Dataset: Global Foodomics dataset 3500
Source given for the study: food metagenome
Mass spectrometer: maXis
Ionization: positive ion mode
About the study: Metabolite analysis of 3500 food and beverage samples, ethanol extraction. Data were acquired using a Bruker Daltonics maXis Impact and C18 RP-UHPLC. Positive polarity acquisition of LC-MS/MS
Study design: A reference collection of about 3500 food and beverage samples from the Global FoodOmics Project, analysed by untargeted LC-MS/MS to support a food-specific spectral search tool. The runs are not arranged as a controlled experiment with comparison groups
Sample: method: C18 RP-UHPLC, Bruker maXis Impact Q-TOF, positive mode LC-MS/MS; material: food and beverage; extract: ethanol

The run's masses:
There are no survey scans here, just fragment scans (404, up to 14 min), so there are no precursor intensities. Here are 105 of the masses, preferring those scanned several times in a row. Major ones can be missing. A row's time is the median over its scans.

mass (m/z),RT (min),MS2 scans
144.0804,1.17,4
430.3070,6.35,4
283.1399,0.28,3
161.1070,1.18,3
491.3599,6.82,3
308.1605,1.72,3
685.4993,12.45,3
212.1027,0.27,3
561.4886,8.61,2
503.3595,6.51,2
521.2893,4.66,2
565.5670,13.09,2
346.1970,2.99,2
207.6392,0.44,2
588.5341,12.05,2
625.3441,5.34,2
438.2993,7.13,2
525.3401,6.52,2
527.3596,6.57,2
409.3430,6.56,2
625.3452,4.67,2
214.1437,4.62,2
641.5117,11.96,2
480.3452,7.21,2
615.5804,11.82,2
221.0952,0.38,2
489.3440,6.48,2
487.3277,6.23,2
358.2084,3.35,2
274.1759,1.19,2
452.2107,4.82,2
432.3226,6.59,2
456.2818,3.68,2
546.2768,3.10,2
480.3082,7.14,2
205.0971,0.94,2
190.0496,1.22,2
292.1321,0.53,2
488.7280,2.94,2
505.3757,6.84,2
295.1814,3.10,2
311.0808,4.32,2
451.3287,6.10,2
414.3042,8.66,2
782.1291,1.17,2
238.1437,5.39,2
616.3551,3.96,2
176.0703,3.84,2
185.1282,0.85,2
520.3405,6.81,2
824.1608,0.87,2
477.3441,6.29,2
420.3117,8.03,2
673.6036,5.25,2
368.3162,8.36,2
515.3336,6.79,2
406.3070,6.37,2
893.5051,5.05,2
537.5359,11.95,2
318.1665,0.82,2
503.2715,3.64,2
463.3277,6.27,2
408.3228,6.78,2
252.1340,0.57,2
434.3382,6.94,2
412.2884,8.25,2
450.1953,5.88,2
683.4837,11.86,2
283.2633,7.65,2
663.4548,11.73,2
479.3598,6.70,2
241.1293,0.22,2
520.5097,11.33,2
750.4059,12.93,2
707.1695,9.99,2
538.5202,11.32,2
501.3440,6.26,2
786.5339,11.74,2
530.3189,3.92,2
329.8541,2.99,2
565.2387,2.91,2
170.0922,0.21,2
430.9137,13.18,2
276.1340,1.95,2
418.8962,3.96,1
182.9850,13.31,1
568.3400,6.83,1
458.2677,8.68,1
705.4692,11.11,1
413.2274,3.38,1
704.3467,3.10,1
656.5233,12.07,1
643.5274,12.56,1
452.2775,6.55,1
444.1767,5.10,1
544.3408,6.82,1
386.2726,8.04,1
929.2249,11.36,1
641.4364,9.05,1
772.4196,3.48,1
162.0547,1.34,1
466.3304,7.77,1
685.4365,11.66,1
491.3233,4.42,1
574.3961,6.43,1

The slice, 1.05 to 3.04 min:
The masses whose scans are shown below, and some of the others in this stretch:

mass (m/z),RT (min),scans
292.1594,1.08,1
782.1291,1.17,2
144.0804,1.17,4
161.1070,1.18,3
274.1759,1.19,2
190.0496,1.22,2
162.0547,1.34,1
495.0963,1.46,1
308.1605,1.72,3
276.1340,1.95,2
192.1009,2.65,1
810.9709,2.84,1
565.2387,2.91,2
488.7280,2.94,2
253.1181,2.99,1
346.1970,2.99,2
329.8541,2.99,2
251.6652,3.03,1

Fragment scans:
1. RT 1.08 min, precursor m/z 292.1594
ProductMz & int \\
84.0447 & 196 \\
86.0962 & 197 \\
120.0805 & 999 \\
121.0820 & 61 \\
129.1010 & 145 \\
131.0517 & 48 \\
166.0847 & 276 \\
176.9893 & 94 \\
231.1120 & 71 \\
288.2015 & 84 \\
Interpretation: Fragments with one fitting formula: 86.0962 C5H12N+, 84.0447 C4H6NO+. Formula: undetermined. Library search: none.

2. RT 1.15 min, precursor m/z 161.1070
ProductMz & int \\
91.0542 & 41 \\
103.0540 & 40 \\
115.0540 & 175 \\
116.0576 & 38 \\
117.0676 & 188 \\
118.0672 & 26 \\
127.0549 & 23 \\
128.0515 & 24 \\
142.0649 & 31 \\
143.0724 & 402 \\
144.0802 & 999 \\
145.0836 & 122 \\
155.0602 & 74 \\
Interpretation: Likely Tryptamine, NCCc1c[nH]c2ccccc12 (C10H12N2, [M+H]+). Likely class: Indoles and derivatives.
Ranked candidates for C10H12N2 [M+H]+:
0.83 Tryptamine, NCCc1c[nH]c2ccccc12
0.17 none of these
Peak assignments:
91.0542 = C7H7+ loss of C3H6N2
115.0540 = C9H7+ loss of CH6N2
143.0724 = C10H9N+•
144.0802 = C10H10N+ loss of NH3

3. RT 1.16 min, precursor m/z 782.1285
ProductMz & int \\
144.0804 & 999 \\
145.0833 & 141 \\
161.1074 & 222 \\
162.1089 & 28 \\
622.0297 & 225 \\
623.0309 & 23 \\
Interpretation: Fragments with one fitting formula: 161.1074 C10H13N2+, 144.0804 C10H10N+. Formula: undetermined. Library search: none.

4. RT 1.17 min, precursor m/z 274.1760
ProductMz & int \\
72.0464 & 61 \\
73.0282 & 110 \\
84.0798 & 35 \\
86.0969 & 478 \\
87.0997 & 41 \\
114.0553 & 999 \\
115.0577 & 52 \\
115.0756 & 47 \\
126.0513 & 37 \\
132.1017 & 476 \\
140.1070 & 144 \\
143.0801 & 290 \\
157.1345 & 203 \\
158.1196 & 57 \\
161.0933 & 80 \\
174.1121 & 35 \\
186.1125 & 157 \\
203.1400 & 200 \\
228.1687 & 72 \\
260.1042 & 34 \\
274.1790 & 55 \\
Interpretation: Ion C12H24N3O4+, likely [M+H]+ of C12H23N3O4; structure open.
Peak assignments:
73.0282 = C3H5O2+
86.0969 = C5H12N+
114.0553 = C5H8NO2+
115.0756 = C6H11O2+
132.1017 = C6H14NO2+
140.1070 = C8H14NO+
186.1125 = C9H16NO3+ loss of C3H8N2O

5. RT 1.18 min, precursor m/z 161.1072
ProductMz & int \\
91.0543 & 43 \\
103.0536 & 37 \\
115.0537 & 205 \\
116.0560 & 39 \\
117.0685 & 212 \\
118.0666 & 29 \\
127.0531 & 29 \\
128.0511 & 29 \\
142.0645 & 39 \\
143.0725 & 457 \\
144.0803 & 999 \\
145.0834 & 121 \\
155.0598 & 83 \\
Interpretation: Likely Tryptamine, NCCc1c[nH]c2ccccc12 (C10H12N2, [M+H]+).
Ranked candidates for C10H12N2 [M+H]+:
0.83 Tryptamine, NCCc1c[nH]c2ccccc12
0.17 none of these
Peak assignments:
91.0543 = C7H7+ loss of C3H6N2
115.0537 = C9H7+ loss of CH6N2
143.0725 = C10H9N+•
144.0803 = C10H10N+ loss of NH3

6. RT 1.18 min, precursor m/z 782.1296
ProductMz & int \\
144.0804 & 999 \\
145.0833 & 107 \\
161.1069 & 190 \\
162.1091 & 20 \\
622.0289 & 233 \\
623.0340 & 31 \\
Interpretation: Fragments with one fitting formula: 161.1069 C10H13N2+, 144.0804 C10H10N+. Formula: undetermined. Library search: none.

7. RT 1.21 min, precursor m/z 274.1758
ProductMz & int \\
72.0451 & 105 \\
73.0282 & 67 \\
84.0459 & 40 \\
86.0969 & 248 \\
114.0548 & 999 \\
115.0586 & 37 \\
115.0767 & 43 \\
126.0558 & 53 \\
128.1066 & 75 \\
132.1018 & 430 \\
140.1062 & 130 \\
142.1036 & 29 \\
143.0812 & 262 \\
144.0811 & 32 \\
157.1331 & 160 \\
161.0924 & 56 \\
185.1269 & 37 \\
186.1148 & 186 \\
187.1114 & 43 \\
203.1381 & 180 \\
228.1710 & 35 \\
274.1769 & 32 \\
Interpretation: Ion C12H24N3O4+, likely [M+H]+ of C12H23N3O4; structure open.
Peak assignments:
72.0451 = C3H6NO+
73.0282 = C3H5O2+
86.0969 = C5H12N+
114.0548 = C5H8NO2+
128.1066 = C7H14NO+
132.1018 = C6H14NO2+
140.1062 = C8H14NO+
143.0812 = C6H11N2O2+
157.1331 = C8H17N2O+
161.0924 = C6H13N2O3+
186.1148 = C12H14N2+•
203.1381 = C9H19N2O3+ loss of C3H5NO
274.1769 = C12H24N3O4+ (precursor)

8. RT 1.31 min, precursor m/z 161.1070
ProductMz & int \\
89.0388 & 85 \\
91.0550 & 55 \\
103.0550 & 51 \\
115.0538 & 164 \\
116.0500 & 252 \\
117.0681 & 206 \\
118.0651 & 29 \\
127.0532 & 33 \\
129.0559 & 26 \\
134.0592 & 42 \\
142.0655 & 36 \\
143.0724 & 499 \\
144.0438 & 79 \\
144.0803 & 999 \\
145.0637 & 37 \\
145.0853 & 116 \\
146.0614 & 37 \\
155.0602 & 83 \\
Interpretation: Likely Tryptamine, NCCc1c[nH]c2ccccc12 (C10H12N2, [M+H]+).
Ranked candidates for C10H12N2 [M+H]+:
0.82 Tryptamine, NCCc1c[nH]c2ccccc12
0.18 none of these
Peak assignments:
89.0388 = C7H5+ loss of C3H8N2
91.0550 = C7H7+ loss of C3H6N2
103.0550 = C8H7+ loss of C2H6N2
115.0538 = C9H7+ loss of CH6N2
116.0500 = C8H6N+ loss of C2H7N
143.0724 = C10H9N+•
144.0803 = C10H10N+ loss of NH3

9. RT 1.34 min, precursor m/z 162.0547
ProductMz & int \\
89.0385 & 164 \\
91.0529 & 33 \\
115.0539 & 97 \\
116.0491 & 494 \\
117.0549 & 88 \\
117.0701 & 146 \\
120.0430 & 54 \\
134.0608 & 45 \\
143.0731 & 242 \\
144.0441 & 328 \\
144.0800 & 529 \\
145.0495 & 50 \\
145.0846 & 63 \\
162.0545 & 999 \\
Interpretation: Ion C9H8NO2+, likely [M+H]+ of C9H7NO2; structure open.

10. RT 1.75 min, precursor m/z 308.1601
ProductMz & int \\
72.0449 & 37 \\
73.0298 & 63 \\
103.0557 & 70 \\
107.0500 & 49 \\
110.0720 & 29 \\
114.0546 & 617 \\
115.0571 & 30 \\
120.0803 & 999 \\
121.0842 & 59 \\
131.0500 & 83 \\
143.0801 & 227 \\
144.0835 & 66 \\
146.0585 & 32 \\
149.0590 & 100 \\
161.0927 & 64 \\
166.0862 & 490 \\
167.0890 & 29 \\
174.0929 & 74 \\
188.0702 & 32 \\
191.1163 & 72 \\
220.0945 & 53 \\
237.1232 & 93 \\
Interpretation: Ion C15H22N3O4+, likely [M+H]+ of C15H21N3O4; structure open.
Ranked candidates for C15H21N3O4 [M+H]+:
0.18 NCCC(=O)NCCC(=O)NC(Cc1ccccc1)C(=O)O (in silico)
0.03 CC(NC(=O)CCN)C(=O)NC(Cc1ccccc1)C(=O)O (in silico)
0.79 none of these
Peak assignments:
114.0546 = C5H8NO2+
120.0803 = C8H10N+
149.0590 = C9H9O2+
161.0927 = C6H13N2O3+
166.0862 = C9H12NO2+
237.1232 = C12H17N2O3+ loss of C3H5NO

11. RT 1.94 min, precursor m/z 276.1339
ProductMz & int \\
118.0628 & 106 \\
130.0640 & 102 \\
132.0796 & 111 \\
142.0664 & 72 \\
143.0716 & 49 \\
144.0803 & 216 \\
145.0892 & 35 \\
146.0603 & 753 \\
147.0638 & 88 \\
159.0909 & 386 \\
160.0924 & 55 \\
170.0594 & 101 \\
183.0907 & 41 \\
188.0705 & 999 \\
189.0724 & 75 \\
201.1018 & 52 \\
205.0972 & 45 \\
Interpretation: [M+H]+ of C14H17N3O3; probably Alanyl-tryptophan, CC(N)C(=O)NC(Cc1c[nH]c2ccccc12)C(=O)O or a near isomer.
Peak assignments:
130.0640 = C9H8N+
132.0796 = C9H10N+
144.0803 = C10H10N+
146.0603 = C9H8NO+
159.0909 = C10H11N2+
170.0594 = C11H8NO+
183.0907 = C12H11N2+ loss of C2H7NO3
188.0705 = C11H10NO2+ loss of C3H8N2O
201.1018 = C12H13N2O+ loss of C2H5NO2
205.0972 = C11H13N2O2+ loss of C3H5NO

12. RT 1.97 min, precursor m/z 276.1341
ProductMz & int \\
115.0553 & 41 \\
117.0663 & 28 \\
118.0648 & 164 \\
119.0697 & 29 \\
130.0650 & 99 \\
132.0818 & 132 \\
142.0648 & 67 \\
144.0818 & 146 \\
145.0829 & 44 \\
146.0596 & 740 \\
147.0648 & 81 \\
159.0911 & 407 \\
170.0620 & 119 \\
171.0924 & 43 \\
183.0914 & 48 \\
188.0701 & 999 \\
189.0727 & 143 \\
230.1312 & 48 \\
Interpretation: [M+H]+ of C14H17N3O3; probably Alanyl-tryptophan, CC(N)C(=O)NC(Cc1c[nH]c2ccccc12)C(=O)O or a near isomer. Likely class: Carboxylic acids and derivatives.
Peak assignments:
118.0648 = C8H8N+
130.0650 = C9H8N+
142.0648 = C10H8N+
146.0596 = C9H8NO+
159.0911 = C10H11N2+
183.0914 = C12H11N2+ loss of C2H7NO3
188.0701 = C11H10NO2+ loss of C3H8N2O

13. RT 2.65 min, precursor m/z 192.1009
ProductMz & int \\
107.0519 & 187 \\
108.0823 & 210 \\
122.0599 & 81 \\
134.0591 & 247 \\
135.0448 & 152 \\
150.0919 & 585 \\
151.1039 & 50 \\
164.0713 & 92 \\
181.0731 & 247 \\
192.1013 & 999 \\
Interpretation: The ion is C11H14NO2+. This scan alone may not settle the call.
Peak assignments:
122.0599 = C7H8NO+ loss of C4H6O
134.0591 = C8H8NO+ loss of C3H6O
150.0919 = C9H12NO+ loss of C2H2O
164.0713 = C9H10NO2+ loss of C2H4
192.1013 = C11H14NO2+ (precursor)

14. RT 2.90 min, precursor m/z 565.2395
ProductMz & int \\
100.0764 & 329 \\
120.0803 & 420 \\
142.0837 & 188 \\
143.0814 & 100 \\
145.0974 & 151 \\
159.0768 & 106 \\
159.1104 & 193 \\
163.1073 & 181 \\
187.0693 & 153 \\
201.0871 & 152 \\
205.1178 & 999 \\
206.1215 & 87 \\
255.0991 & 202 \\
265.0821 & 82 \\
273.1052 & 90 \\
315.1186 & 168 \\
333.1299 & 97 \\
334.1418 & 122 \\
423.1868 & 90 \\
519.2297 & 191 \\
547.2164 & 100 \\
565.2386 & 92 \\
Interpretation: Fragments with one fitting formula: 163.1073 C6H15N2O3+, 143.0814 C6H11N2O2+, 120.0803 C8H10N+, 100.0764 C5H10NO+. Formula: undetermined. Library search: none.

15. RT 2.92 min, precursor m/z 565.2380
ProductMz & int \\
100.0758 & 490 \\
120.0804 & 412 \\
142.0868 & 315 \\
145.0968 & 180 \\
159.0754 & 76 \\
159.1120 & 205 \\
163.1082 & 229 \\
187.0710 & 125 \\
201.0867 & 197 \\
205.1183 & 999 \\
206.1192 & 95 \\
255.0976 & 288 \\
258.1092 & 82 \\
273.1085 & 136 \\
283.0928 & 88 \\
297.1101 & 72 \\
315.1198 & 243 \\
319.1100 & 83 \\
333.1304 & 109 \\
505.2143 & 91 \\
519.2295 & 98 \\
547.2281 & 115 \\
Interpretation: [M+H]+ of C22H36N4O13. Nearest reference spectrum Aerobactin, CC(=O)N(O)CCCCC(NC(=O)CC(O)(CC(=O)NC(CCCCN(O)C(C)=O)C(=O)O)C(=O)O)C(=O)O; the fit is partial, so an isomer is as likely.
Peak assignments:
100.0758 = C5H10NO+
142.0868 = C7H12NO2+
145.0968 = C6H13N2O2+
159.1120 = C7H15N2O2+
163.1082 = C6H15N2O3+
205.1183 = C8H17N2O4+
255.0976 = C11H15N2O5+
273.1085 = C11H17N2O6+
283.0928 = C12H15N2O6+
315.1198 = C13H19N2O7+
319.1100 = C7H19N4O10+
333.1304 = C13H21N2O8+
505.2143 = C20H33N4O11+ loss of C2H4O2
519.2295 = C21H35N4O11+ loss of CH2O2

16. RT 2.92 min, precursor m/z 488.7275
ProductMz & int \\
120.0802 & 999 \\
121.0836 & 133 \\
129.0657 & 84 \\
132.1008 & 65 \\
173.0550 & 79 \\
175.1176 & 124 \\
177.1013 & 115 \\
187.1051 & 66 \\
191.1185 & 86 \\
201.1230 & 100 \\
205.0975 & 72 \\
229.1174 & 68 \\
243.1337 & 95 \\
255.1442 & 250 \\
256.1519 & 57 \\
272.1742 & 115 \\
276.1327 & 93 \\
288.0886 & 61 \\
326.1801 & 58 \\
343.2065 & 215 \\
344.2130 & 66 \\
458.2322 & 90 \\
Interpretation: Fragments with one fitting formula: 173.0550 C6H9N2O4+, 129.0657 C5H9N2O2+, 120.0802 C8H10N+. Formula: undetermined. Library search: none.

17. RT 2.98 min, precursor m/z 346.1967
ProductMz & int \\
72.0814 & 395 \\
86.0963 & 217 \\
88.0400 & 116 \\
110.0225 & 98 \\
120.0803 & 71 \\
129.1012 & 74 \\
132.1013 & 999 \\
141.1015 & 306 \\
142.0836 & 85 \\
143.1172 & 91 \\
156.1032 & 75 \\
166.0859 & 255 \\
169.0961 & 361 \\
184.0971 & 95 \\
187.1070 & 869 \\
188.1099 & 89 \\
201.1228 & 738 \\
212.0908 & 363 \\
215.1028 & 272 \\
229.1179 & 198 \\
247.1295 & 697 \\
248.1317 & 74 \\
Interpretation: Ion C15H28N3O6+, likely [M+H]+ of C15H27N3O6; structure open.
Ranked candidates for C15H27N3O6 [M+H]+:
0.11 Val-Asp-Leu, CC(C)CC(NC(=O)C(CC(=O)O)NC(=O)C(N)C(C)C)C(=O)O
0.89 none of these
Peak assignments:
72.0814 = C4H10N+
86.0963 = C5H12N+
88.0400 = C3H6NO2+
110.0225 = C5H4NO2+
120.0803 = C8H10N+
129.1012 = C6H13N2O+
132.1013 = C6H14NO2+
141.1015 = C7H13N2O+
143.1172 = C7H15N2O+
166.0859 = C9H12NO2+
169.0961 = C8H13N2O2+
184.0971 = C9H14NO3+
187.1070 = C8H15N2O3+
201.1228 = C9H17N2O3+
212.0908 = C10H14NO4+
215.1028 = C9H15N2O4+
229.1179 = C10H17N2O4+
247.1295 = C10H19N2O5+ loss of C5H9NO

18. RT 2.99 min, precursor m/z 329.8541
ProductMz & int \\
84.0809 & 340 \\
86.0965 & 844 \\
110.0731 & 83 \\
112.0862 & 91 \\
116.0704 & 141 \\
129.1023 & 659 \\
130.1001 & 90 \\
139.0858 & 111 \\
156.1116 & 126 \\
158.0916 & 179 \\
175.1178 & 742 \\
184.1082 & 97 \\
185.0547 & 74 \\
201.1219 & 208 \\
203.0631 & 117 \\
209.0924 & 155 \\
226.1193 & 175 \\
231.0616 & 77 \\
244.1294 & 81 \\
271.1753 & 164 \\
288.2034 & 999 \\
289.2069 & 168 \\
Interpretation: Fragments with one fitting formula: 129.1023 C6H13N2O+, 116.0704 C5H10NO2+, 112.0862 C5H10N3+, 86.0965 C5H12N+, 84.0809 C5H10N+. Formula: undetermined. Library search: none.

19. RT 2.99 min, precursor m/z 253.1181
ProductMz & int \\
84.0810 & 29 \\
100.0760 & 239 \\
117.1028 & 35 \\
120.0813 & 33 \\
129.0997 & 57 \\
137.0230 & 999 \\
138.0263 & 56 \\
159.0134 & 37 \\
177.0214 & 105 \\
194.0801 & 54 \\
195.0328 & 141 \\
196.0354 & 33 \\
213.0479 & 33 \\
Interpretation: Ion C12H17N2O4+, likely [M+H]+ of C12H16N2O4; structure open.
Peak assignments:
100.0760 = C5H10NO+
137.0230 = C7H5O3+
194.0801 = C10H12NO3+ loss of C2H5NO

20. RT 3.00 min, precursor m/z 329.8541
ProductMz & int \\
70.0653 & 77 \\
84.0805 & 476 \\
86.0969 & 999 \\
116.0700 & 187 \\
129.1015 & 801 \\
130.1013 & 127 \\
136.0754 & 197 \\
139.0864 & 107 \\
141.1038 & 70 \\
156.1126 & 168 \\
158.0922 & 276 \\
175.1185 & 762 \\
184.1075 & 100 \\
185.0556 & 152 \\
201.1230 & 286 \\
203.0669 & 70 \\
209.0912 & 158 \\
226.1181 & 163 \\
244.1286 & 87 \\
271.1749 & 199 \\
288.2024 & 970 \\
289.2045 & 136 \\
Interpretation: Fragments with one fitting formula: 116.0700 C5H10NO2+, 86.0969 C5H12N+, 84.0805 C5H10N+, 70.0653 C4H8N+. Formula: undetermined. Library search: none.

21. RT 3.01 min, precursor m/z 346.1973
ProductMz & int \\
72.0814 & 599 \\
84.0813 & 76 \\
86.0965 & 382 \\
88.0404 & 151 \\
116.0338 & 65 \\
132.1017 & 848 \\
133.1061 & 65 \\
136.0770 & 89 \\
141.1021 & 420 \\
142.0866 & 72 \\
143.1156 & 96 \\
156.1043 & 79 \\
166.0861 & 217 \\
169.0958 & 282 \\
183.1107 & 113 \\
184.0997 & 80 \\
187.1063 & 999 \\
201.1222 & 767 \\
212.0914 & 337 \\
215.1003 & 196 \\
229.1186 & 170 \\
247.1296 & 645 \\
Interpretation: Ion C15H28N3O6+, likely [M+H]+ of C15H27N3O6; structure open.
Ranked candidates for C15H27N3O6 [M+H]+:
0.11 Val-Asp-Leu, CC(C)CC(NC(=O)C(CC(=O)O)NC(=O)C(N)C(C)C)C(=O)O
0.89 none of these
Peak assignments:
72.0814 = C4H10N+
84.0813 = C5H10N+
86.0965 = C5H12N+
116.0338 = C4H6NO3+
132.1017 = C6H14NO2+
141.1021 = C7H13N2O+
142.0866 = C7H12NO2+
166.0861 = C9H12NO2+
187.1063 = C8H15N2O3+
201.1222 = C9H17N2O3+
212.0914 = C10H14NO4+
229.1186 = C10H17N2O4+
247.1296 = C10H19N2O5+ loss of C5H9NO

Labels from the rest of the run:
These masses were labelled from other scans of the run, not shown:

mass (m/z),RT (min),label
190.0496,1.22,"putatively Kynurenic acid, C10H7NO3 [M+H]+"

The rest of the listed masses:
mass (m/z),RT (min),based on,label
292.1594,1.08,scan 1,unknown
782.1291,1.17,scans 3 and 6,unknown
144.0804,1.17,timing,probably [M+H-NH3]+ of the molecule that gives 161.1070 (likely Tryptamine)
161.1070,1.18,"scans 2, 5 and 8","likely Tryptamine, C10H12N2 [M+H]+"
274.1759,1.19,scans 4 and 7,probably C12H23N3O4 [M+H]+
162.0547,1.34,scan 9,probably C9H7NO2 [M+H]+
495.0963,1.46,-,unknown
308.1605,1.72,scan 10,probably C15H21N3O4 [M+H]+
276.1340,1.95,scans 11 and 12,"likely Alanyl-tryptophan or an isomer, C14H17N3O3 [M+H]+"
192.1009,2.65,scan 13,probably C11H14NO2+
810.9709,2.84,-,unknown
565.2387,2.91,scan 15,"tentatively Aerobactin or an isomer, C22H36N4O13 [M+H]+"
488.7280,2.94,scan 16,unknown
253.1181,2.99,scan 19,probably C12H16N2O4 [M+H]+
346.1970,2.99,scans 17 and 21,probably C15H27N3O6 [M+H]+
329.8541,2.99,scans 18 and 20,unknown
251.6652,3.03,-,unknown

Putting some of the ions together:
- At 1.18 min, 2 masses probably come from one molecule, likely Tryptamine (C10H12N2): 161.1070 [M+H]+ and 144.0804 [M+H-NH3]+.